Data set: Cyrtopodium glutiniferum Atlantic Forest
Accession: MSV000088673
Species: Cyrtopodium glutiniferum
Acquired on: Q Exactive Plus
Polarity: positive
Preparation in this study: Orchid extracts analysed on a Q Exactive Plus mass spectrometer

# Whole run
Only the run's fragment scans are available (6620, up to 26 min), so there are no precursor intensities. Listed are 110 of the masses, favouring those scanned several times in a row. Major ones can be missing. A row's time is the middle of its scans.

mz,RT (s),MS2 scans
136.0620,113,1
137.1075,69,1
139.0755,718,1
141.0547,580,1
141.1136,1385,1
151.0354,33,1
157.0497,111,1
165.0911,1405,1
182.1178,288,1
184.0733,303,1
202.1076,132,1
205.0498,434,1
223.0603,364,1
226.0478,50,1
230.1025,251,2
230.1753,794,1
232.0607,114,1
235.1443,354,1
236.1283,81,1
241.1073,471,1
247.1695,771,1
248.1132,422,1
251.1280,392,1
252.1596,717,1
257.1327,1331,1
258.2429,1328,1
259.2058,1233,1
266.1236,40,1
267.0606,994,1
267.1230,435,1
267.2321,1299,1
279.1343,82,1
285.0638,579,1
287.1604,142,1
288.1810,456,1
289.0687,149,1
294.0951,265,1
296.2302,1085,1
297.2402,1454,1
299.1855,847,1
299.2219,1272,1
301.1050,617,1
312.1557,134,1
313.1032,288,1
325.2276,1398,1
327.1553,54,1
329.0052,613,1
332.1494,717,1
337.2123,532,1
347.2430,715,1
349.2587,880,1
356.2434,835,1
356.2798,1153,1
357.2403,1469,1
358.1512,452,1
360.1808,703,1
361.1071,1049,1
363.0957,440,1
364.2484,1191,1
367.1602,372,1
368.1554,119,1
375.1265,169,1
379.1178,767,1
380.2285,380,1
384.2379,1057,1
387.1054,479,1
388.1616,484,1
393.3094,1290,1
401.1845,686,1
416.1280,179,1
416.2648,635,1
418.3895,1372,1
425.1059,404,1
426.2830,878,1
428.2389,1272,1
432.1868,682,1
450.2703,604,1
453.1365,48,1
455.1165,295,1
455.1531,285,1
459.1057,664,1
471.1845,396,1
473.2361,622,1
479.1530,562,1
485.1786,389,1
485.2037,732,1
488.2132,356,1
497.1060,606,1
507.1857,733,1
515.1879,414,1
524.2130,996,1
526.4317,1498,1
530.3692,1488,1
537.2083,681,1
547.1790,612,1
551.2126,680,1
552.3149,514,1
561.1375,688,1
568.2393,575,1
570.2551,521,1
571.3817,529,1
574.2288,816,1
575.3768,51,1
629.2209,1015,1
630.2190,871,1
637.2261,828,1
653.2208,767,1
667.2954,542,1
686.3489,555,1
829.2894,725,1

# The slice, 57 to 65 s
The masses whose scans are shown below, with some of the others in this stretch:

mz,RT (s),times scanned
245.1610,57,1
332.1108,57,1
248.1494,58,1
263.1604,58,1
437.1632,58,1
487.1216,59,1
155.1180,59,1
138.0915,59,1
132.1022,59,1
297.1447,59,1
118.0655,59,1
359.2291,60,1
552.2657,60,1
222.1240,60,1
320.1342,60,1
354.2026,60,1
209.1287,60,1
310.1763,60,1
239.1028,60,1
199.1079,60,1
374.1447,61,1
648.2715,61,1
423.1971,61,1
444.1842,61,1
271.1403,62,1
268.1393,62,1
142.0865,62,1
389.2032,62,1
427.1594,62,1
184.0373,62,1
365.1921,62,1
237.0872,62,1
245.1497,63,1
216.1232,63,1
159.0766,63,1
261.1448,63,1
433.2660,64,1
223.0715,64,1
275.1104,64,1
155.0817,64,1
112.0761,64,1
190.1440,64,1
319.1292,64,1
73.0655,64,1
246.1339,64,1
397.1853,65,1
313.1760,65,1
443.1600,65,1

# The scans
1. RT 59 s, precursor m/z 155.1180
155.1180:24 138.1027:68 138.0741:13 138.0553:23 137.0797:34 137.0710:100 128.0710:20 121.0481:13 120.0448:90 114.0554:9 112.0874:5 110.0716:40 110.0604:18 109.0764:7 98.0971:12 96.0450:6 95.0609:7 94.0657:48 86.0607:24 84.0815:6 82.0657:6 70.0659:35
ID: Best ion formula, uncertain: C8H15N2O+. Some main peaks are unassigned, so the spectrum may be mixed.

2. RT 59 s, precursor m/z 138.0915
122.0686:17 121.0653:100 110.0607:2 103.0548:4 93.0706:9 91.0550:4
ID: Composition C8H12NO+; not identified further. Confidence 1.00.
Annotated peaks: 91.0550 = C7H7+ | 93.0706 = C7H9+ | 121.0653 = C8H9O+

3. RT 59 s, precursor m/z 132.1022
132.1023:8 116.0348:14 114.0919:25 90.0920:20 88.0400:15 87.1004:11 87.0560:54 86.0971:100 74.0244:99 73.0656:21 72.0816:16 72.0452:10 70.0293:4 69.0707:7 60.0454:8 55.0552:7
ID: Likely formula C6H13NO2 ([M+H]+, ion C6H14NO2+). Confidence 0.93.
Possible structures for C6H13NO2 [M+H]+ (probability): Leucine, CC(C)CC(N)C(=O)O 0.36 | Isoleucine, CCC(C)C(N)C(=O)O 0.03 | none of these 0.61
Annotated peaks: 55.0552 = C4H7+ | 60.0454 = C2H6NO+ | 69.0707 = C5H9+ | 72.0452 = C3H6NO+ | 72.0816 = C4H10N+ | 73.0656 = C4H9O+ | 74.0244 = C2H4NO2+ | 86.0971 = C5H12N+ | 88.0400 = C3H6NO2+ | 90.0920 = C4H12NO+ | 114.0919 = C6H12NO+ | 132.1023 = C6H14NO2+ (precursor)

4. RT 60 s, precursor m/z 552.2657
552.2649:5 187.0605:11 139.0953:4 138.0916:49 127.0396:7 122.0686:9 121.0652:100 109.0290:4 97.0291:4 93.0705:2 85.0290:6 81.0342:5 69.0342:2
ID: Best ion formula, uncertain: C24H42NO13+. Confidence 0.51.
Annotated peaks: 81.0342 = C5H5O+ | 85.0290 = C4H5O2+ | 109.0290 = C6H5O2+ | 121.0652 = C8H9O+ | 127.0396 = C6H7O3+ | 138.0916 = C8H12NO+ | 187.0605 = C8H11O5+ | 552.2649 = C24H42NO13+ (precursor)

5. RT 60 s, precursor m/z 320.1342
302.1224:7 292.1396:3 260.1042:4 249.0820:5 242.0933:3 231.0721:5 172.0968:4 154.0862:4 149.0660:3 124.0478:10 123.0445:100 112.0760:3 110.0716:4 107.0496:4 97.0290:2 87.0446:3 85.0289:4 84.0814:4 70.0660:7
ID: Likely formula C13H18O8 ([M+NH4]+, ion C13H22NO8+). Confidence 0.94. Likely class: Organooxygen compounds.
Possible structures for C13H18O8 [M+NH4]+ (probability): salirepin, OCc1cc(O)ccc1OC1OC(CO)C(O)C(O)C1O 0.11 | Calleryanin, OCc1ccc(OC2OC(CO)C(O)C(O)C2O)c(O)c1 0.04 | none of these 0.85
Annotated peaks: 107.0496 = C7H7O+ | 123.0445 = C7H7O2+

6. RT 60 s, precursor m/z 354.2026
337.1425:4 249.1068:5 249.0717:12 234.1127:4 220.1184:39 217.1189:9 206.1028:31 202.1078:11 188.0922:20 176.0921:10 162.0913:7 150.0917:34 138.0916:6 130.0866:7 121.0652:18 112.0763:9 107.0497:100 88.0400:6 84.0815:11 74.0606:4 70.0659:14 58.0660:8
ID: Best ion formula, uncertain: C17H28N3O5+. Confidence 0.87.
Annotated peaks: 58.0660 = C3H8N+ | 70.0659 = C4H8N+ | 74.0606 = C3H8NO+ | 84.0815 = C5H10N+ | 88.0400 = C3H6NO2+ | 107.0497 = C7H7O+ | 112.0763 = C6H10NO+ | 121.0652 = C8H9O+ | 130.0866 = C6H12NO2+ | 138.0916 = C8H12NO+ | 150.0917 = C9H12NO+ | 162.0913 = C10H12NO+ | 176.0921 = C7H14NO4+ | 188.0922 = C8H14NO4+ | 202.1078 = C9H16NO4+ | 206.1028 = C8H16NO5+ | 217.1189 = C9H17N2O4+ | 220.1184 = C9H18NO5+ | 234.1127 = C13H16NO3+

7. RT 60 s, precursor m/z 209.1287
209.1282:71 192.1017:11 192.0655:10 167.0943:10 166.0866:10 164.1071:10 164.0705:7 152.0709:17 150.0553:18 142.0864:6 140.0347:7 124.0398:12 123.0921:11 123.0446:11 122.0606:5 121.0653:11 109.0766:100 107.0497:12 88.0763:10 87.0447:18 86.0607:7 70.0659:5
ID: Best ion formula, uncertain: C11H17N2O2+. Confidence 0.81.
Annotated peaks: 70.0659 = C4H8N+ | 86.0607 = C4H8NO+ | 87.0447 = C4H7O2+ | 88.0763 = C4H10NO+ | 107.0497 = C7H7O+ | 109.0766 = C6H9N2+ | 121.0653 = C8H9O+ | 122.0606 = C7H8NO+ | 123.0446 = C7H7O2+ | 123.0921 = C7H11N2+ | 124.0398 = C6H6NO2+ | 142.0864 = C7H12NO2+ | 150.0553 = C8H8NO2+ | 152.0709 = C8H10NO2+ | 164.0705 = C9H10NO2+ | 164.1071 = C10H14NO+ | 166.0866 = C9H12NO2+ | 167.0943 = C9H13NO2+• | 209.1282 = C11H17N2O2+ (precursor)

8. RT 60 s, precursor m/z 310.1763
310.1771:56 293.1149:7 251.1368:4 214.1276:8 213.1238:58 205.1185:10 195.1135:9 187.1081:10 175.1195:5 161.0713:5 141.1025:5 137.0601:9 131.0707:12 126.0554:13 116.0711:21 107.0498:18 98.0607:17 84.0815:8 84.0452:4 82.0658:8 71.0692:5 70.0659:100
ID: Tentatively Pro-Pro-Pro, O=C(O)C1CCCN1C(=O)C1CCCN1C(=O)C1CCCN1 or a related isomer (C15H23N3O4, [M+H]+). Confidence 0.52. Likely class: Polypeptides.
Possible structures for C15H23N3O4 [M+H]+ (probability): Pro-Pro-Pro, O=C(O)C1CCCN1C(=O)C1CCCN1C(=O)C1CCCN1 0.44 | none of these 0.56
Annotated peaks: 70.0659 = C4H8N+ | 82.0658 = C5H8N+ | 84.0452 = C4H6NO+ | 84.0815 = C5H10N+ | 98.0607 = C5H8NO+ | 107.0498 = C7H7O+ | 116.0711 = C5H10NO2+ | 126.0554 = C6H8NO2+ | 131.0707 = C6H11O3+ | 137.0601 = C8H9O2+ | 141.1025 = C7H13N2O+ | 161.0713 = C9H9N2O+ | 187.1081 = C8H15N2O3+ | 195.1135 = C10H15N2O2+ | 205.1185 = C8H17N2O4+ | 213.1238 = C10H17N2O3+ | 310.1771 = C15H24N3O4+ (precursor)

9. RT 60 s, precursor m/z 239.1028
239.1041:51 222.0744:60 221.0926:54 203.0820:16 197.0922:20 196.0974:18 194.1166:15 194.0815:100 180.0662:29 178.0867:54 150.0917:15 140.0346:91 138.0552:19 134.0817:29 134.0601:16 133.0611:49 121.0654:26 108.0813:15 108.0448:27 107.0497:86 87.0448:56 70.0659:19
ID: Likely formula C11H14N2O4 ([M+H]+, ion C11H15N2O4+). Confidence 0.96.
Annotated peaks: 70.0659 = C4H8N+ | 87.0448 = C4H7O2+ | 107.0497 = C7H7O+ | 108.0448 = C6H6NO+ | 108.0813 = C7H10N+ | 121.0654 = C8H9O+ | 133.0611 = C4H9N2O3+ | 134.0601 = C8H8NO+ | 134.0817 = C5H12NO3+ | 138.0552 = C7H8NO2+ | 140.0346 = C6H6NO3+ | 150.0917 = C9H12NO+ | 178.0867 = C10H12NO2+ | 180.0662 = C9H10NO3+ | 194.0815 = C10H12NO3+ | 196.0974 = C10H14NO3+ | 197.0922 = C9H13N2O3+ | 203.0820 = C11H11N2O2+ | 221.0926 = C11H13N2O3+ | 239.1041 = C11H15N2O4+ (precursor)

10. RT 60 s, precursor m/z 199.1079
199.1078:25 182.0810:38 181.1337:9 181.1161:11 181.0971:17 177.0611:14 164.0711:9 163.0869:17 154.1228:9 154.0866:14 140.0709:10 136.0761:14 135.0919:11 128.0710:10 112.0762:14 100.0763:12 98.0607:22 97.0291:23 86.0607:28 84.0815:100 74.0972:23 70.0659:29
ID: Likely formula C9H14N2O3 ([M+H]+, ion C9H15N2O3+). Confidence 0.72.
Annotated peaks: 70.0659 = C4H8N+ | 74.0972 = C4H12N+ | 84.0815 = C5H10N+ | 86.0607 = C4H8NO+ | 97.0291 = C5H5O2+ | 98.0607 = C5H8NO+ | 100.0763 = C5H10NO+ | 112.0762 = C6H10NO+ | 128.0710 = C6H10NO2+ | 135.0919 = C8H11N2+ | 136.0761 = C8H10NO+ | 140.0709 = C7H10NO2+ | 154.0866 = C8H12NO2+ | 163.0869 = C9H11N2O+ | 164.0711 = C9H10NO2+ | 181.0971 = C9H13N2O2+ | 182.0810 = C9H12NO3+ | 199.1078 = C9H15N2O3+ (precursor)

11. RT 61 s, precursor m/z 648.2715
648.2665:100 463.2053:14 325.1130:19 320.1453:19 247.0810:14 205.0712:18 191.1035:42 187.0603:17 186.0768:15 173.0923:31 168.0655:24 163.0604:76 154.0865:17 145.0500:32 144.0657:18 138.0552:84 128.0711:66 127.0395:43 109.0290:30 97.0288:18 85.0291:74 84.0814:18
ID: Fragments with one fitting formula: 173.0923 C7H13N2O3+, 154.0865 C8H12NO2+, 145.0500 C6H9O4+, 144.0657 C6H10NO3+, 138.0552 C7H8NO2+, 128.0711 C6H10NO2+, 127.0395 C6H7O3+, 109.0290 C6H5O2+, 97.0288 C5H5O2+, 85.0291 C4H5O2+, 84.0814 C5H10N+. Often a marker: 84.0814 (lysine or pipecolate immonium); isomers are possible.

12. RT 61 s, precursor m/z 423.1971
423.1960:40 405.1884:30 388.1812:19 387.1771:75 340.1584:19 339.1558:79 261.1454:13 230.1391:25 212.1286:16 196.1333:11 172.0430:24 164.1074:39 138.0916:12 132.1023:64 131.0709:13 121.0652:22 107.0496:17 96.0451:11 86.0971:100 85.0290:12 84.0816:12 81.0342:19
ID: Likely formula C17H30N2O10 ([M+H]+, ion C17H31N2O10+). Confidence 0.92. Likely class: Carboxylic acids and derivatives.
Possible structures for C17H30N2O10 [M+H]+ (probability): N-Fructosyl isoleucylglutamate, CCC(C)C(NCC1(O)OCC(O)C(O)C1O)C(=O)NC(CCC(=O)O)C(=O)O 0.14 | CC(C)CC(NCC(=O)C(O)C(O)C(O)CO)C(=O)NC(CCC(=O)O)C(=O)O (in silico) 0.10 | none of these 0.76
Annotated peaks: 81.0342 = C5H5O+ | 84.0816 = C5H10N+ | 85.0290 = C4H5O2+ | 86.0971 = C5H12N+ | 96.0451 = C5H6NO+ | 107.0496 = C7H7O+ | 121.0652 = C8H9O+ | 131.0709 = C6H11O3+ | 132.1023 = C6H14NO2+ | 138.0916 = C8H12NO+ | 164.1074 = C10H14NO+ | 196.1333 = C11H18NO2+ | 212.1286 = C11H18NO3+ | 230.1391 = C11H20NO4+ | 261.1454 = C11H21N2O5+ | 339.1558 = C16H23N2O6+ | 387.1771 = C17H27N2O8+ | 405.1884 = C17H29N2O9+ | 423.1960 = C17H31N2O10+ (precursor)

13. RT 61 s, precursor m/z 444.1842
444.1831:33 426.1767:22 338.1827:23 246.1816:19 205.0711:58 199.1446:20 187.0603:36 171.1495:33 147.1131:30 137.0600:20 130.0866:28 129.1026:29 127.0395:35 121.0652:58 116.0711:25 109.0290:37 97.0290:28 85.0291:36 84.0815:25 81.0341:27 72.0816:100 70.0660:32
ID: Ranked ion formulas (unconfirmed): C16H26N7O8+ 0.18. Fragments with one fitting formula: 171.1495 C9H19N2O+, 147.1131 C6H15N2O2+, 130.0866 C6H12NO2+, 129.1026 C6H13N2O+, 127.0395 C6H7O3+, 121.0652 C8H9O+, 116.0711 C5H10NO2+, 109.0290 C6H5O2+, 97.0290 C5H5O2+, 85.0291 C4H5O2+, 84.0815 C5H10N+, 81.0341 C5H5O+, 72.0816 C4H10N+. Often a marker: 84.0815 (lysine or pipecolate immonium); isomers are possible.

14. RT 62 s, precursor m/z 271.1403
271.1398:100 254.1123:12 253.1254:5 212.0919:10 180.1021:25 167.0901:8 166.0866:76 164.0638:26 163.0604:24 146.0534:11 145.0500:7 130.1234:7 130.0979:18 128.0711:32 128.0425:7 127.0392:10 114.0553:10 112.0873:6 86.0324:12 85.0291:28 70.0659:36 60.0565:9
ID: Likely formula C11H18N4O4 ([M+H]+, ion C11H19N4O4+). Confidence 0.83. Likely class: Carboxylic acids and derivatives.
Annotated peaks: 70.0659 = C4H8N+ | 85.0291 = C4H5O2+ | 112.0873 = C5H10N3+ | 114.0553 = C5H8NO2+ | 127.0392 = C6H7O3+ | 128.0711 = C6H10NO2+ | 130.0979 = C5H12N3O+ | 130.1234 = C7H16NO+ | 145.0500 = C6H9O4+ | 166.0866 = C9H12NO2+ | 180.1021 = C10H14NO2+ | 212.0919 = C10H14NO4+ | 271.1398 = C11H19N4O4+ (precursor)

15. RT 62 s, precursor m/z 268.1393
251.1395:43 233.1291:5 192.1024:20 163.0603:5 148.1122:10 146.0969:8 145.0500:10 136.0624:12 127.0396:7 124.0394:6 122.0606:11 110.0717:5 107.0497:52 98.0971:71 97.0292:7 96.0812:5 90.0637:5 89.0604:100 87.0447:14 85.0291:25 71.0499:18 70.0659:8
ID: Best ion formula, uncertain: C10H22NO7+. Confidence 0.84.
Annotated peaks: 71.0499 = C4H7O+ | 85.0291 = C4H5O2+ | 87.0447 = C4H7O2+ | 89.0604 = C4H9O2+ | 97.0292 = C5H5O2+ | 107.0497 = C7H7O+ | 127.0396 = C6H7O3+ | 145.0500 = C6H9O4+ | 163.0603 = C6H11O5+

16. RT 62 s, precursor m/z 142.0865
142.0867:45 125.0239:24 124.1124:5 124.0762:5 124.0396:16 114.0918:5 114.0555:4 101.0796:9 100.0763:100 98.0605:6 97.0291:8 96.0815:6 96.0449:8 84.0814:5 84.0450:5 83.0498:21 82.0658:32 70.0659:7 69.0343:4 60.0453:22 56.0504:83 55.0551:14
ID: Composition C7H12NO2+; not identified further. Confidence 1.00.
Annotated peaks: 55.0551 = C4H7+ | 56.0504 = C3H6N+ | 60.0453 = C2H6NO+ | 70.0659 = C4H8N+ | 82.0658 = C5H8N+ | 83.0498 = C5H7O+ | 84.0450 = C4H6NO+ | 84.0814 = C5H10N+ | 96.0449 = C5H6NO+ | 96.0815 = C6H10N+ | 97.0291 = C5H5O2+ | 98.0605 = C5H8NO+ | 100.0763 = C5H10NO+ | 114.0555 = C5H8NO2+ | 114.0918 = C6H12NO+ | 124.0762 = C7H10NO+ | 142.0867 = C7H12NO2+ (precursor)

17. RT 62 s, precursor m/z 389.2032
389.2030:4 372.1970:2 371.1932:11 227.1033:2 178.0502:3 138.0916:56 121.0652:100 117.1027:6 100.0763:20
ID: C16H29N4O7+ fits the precursor's mass; [M+H]+ of C16H28N4O7. Structure not assigned.
Annotated peaks: 100.0763 = C5H10NO+ | 117.1027 = C5H13N2O+ | 121.0652 = C8H9O+ | 138.0916 = C8H12NO+ | 371.1932 = C16H27N4O6+ | 389.2030 = C16H29N4O7+ (precursor)

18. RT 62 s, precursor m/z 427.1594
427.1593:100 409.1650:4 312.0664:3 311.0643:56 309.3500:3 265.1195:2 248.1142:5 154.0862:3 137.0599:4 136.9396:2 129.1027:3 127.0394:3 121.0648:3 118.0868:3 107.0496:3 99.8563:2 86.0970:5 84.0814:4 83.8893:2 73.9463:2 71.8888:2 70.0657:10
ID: Comes out with scan 17, and together they fit one molecule, C16H28N4O7, as [M+H]+ there and [M+K]+ here. From this scan alone: Fragments with one fitting formula: 127.0394 C6H7O3+, 107.0496 C7H7O+, 86.0970 C5H12N+, 84.0814 C5H10N+, 70.0657 C4H8N+. Often a marker: 70.0657 (proline immonium); isomers are possible.

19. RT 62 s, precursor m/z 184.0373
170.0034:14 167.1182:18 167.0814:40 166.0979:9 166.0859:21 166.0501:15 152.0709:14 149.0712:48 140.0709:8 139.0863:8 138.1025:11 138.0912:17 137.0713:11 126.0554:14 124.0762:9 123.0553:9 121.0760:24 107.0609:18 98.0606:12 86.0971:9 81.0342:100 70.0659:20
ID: Fragments with one fitting formula: 107.0609 C6H7N2+, 81.0342 C5H5O+, 70.0659 C4H8N+. Often a marker: 70.0659 (proline immonium); isomers are possible.

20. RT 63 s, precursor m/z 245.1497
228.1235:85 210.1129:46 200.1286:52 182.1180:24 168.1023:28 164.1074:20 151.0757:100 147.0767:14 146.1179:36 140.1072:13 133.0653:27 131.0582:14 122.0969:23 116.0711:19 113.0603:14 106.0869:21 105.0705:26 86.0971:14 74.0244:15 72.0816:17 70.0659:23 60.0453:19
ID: Composition C11H21N2O4+; not identified further. Confidence 0.99.
Annotated peaks: 60.0453 = C2H6NO+ | 70.0659 = C4H8N+ | 72.0816 = C4H10N+ | 74.0244 = C2H4NO2+ | 86.0971 = C5H12N+ | 105.0705 = C8H9+ | 106.0869 = C4H12NO2+ | 113.0603 = C6H9O2+ | 116.0711 = C5H10NO2+ | 122.0969 = C8H12N+ | 133.0653 = C9H9O+ | 140.1072 = C8H14NO+ | 146.1179 = C7H16NO2+ | 147.0767 = C5H11N2O3+ | 151.0757 = C9H11O2+ | 164.1074 = C10H14NO+ | 168.1023 = C9H14NO2+ | 182.1180 = C10H16NO2+ | 200.1286 = C10H18NO3+ | 210.1129 = C11H16NO3+ | 228.1235 = C11H18NO4+

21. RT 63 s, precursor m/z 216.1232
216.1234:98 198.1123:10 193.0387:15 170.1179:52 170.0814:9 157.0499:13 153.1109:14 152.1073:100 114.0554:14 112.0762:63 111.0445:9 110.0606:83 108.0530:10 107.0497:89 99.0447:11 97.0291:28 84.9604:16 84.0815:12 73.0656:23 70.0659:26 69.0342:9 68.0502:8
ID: Composition C10H18NO4+; not identified further. Confidence 1.00.
Annotated peaks: 68.0502 = C4H6N+ | 69.0342 = C4H5O+ | 70.0659 = C4H8N+ | 73.0656 = C4H9O+ | 84.0815 = C5H10N+ | 97.0291 = C5H5O2+ | 99.0447 = C5H7O2+ | 107.0497 = C7H7O+ | 110.0606 = C6H8NO+ | 111.0445 = C6H7O2+ | 112.0762 = C6H10NO+ | 114.0554 = C5H8NO2+ | 152.1073 = C9H14NO+ | 157.0499 = C7H9O4+ | 170.0814 = C8H12NO3+ | 170.1179 = C9H16NO2+ | 216.1234 = C10H18NO4+ (precursor)

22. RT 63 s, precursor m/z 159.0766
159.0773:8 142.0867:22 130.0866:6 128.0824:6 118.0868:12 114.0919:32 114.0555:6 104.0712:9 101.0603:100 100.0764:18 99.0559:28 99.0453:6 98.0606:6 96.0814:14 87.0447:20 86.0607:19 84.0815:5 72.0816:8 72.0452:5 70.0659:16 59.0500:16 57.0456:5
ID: Likely formula C6H10N2O3 ([M+H]+, ion C6H11N2O3+). Confidence 0.84.
Annotated peaks: 57.0456 = C2H5N2+ | 59.0500 = C3H7O+ | 70.0659 = C4H8N+ | 72.0452 = C3H6NO+ | 72.0816 = C4H10N+ | 84.0815 = C5H10N+ | 86.0607 = C4H8NO+ | 87.0447 = C4H7O2+ | 98.0606 = C5H8NO+ | 99.0453 = C5H7O2+ | 99.0559 = C4H7N2O+ | 100.0764 = C5H10NO+ | 101.0603 = C5H9O2+ | 104.0712 = C4H10NO2+ | 114.0555 = C5H8NO2+ | 159.0773 = C6H11N2O3+ (precursor)

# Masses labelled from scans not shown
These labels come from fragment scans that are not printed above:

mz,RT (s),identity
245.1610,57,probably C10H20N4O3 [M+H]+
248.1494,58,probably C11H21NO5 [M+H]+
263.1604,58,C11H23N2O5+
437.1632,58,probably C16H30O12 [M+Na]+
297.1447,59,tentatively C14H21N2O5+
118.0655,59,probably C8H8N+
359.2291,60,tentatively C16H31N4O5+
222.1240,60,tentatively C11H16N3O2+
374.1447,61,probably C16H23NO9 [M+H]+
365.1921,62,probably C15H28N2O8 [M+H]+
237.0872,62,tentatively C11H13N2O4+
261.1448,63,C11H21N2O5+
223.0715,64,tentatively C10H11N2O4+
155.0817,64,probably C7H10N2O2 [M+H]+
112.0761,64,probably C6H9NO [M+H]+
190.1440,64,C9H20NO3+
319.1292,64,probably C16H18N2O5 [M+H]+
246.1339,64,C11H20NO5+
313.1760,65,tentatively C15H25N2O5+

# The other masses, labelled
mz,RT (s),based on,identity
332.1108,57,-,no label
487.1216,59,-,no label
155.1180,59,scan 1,tentatively C8H15N2O+ (the spectrum may be mixed)
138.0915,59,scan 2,C8H12NO+
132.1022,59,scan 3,probably C6H13NO2 [M+H]+
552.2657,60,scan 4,tentatively C24H42NO13+
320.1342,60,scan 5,probably C13H18O8 [M+NH4]+
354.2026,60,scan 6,tentatively C17H28N3O5+
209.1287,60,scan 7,tentatively C11H17N2O2+
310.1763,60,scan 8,"tentatively Pro-Pro-Pro or an isomer, C15H23N3O4 [M+H]+"
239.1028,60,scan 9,probably C11H14N2O4 [M+H]+
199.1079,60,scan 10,probably C9H14N2O3 [M+H]+
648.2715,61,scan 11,no label
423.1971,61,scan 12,probably C17H30N2O10 [M+H]+
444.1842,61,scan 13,no label
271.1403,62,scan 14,probably C11H18N4O4 [M+H]+
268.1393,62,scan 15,tentatively C10H22NO7+
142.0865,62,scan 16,C7H12NO2+
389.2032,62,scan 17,probably C16H28N4O7 [M+H]+
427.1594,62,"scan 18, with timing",probably [M+K]+ of the molecule that gives 389.2032 (C16H28N4O7)
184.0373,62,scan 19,no label
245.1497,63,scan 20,C11H21N2O4+
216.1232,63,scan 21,C10H18NO4+
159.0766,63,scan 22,probably C6H10N2O3 [M+H]+
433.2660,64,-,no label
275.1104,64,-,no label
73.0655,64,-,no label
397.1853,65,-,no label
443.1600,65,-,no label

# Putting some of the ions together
- At 62 s, 2 masses probably come from one molecule, C16H28N4O7: 389.2032 [M+H]+ and 427.1594 [M+K]+.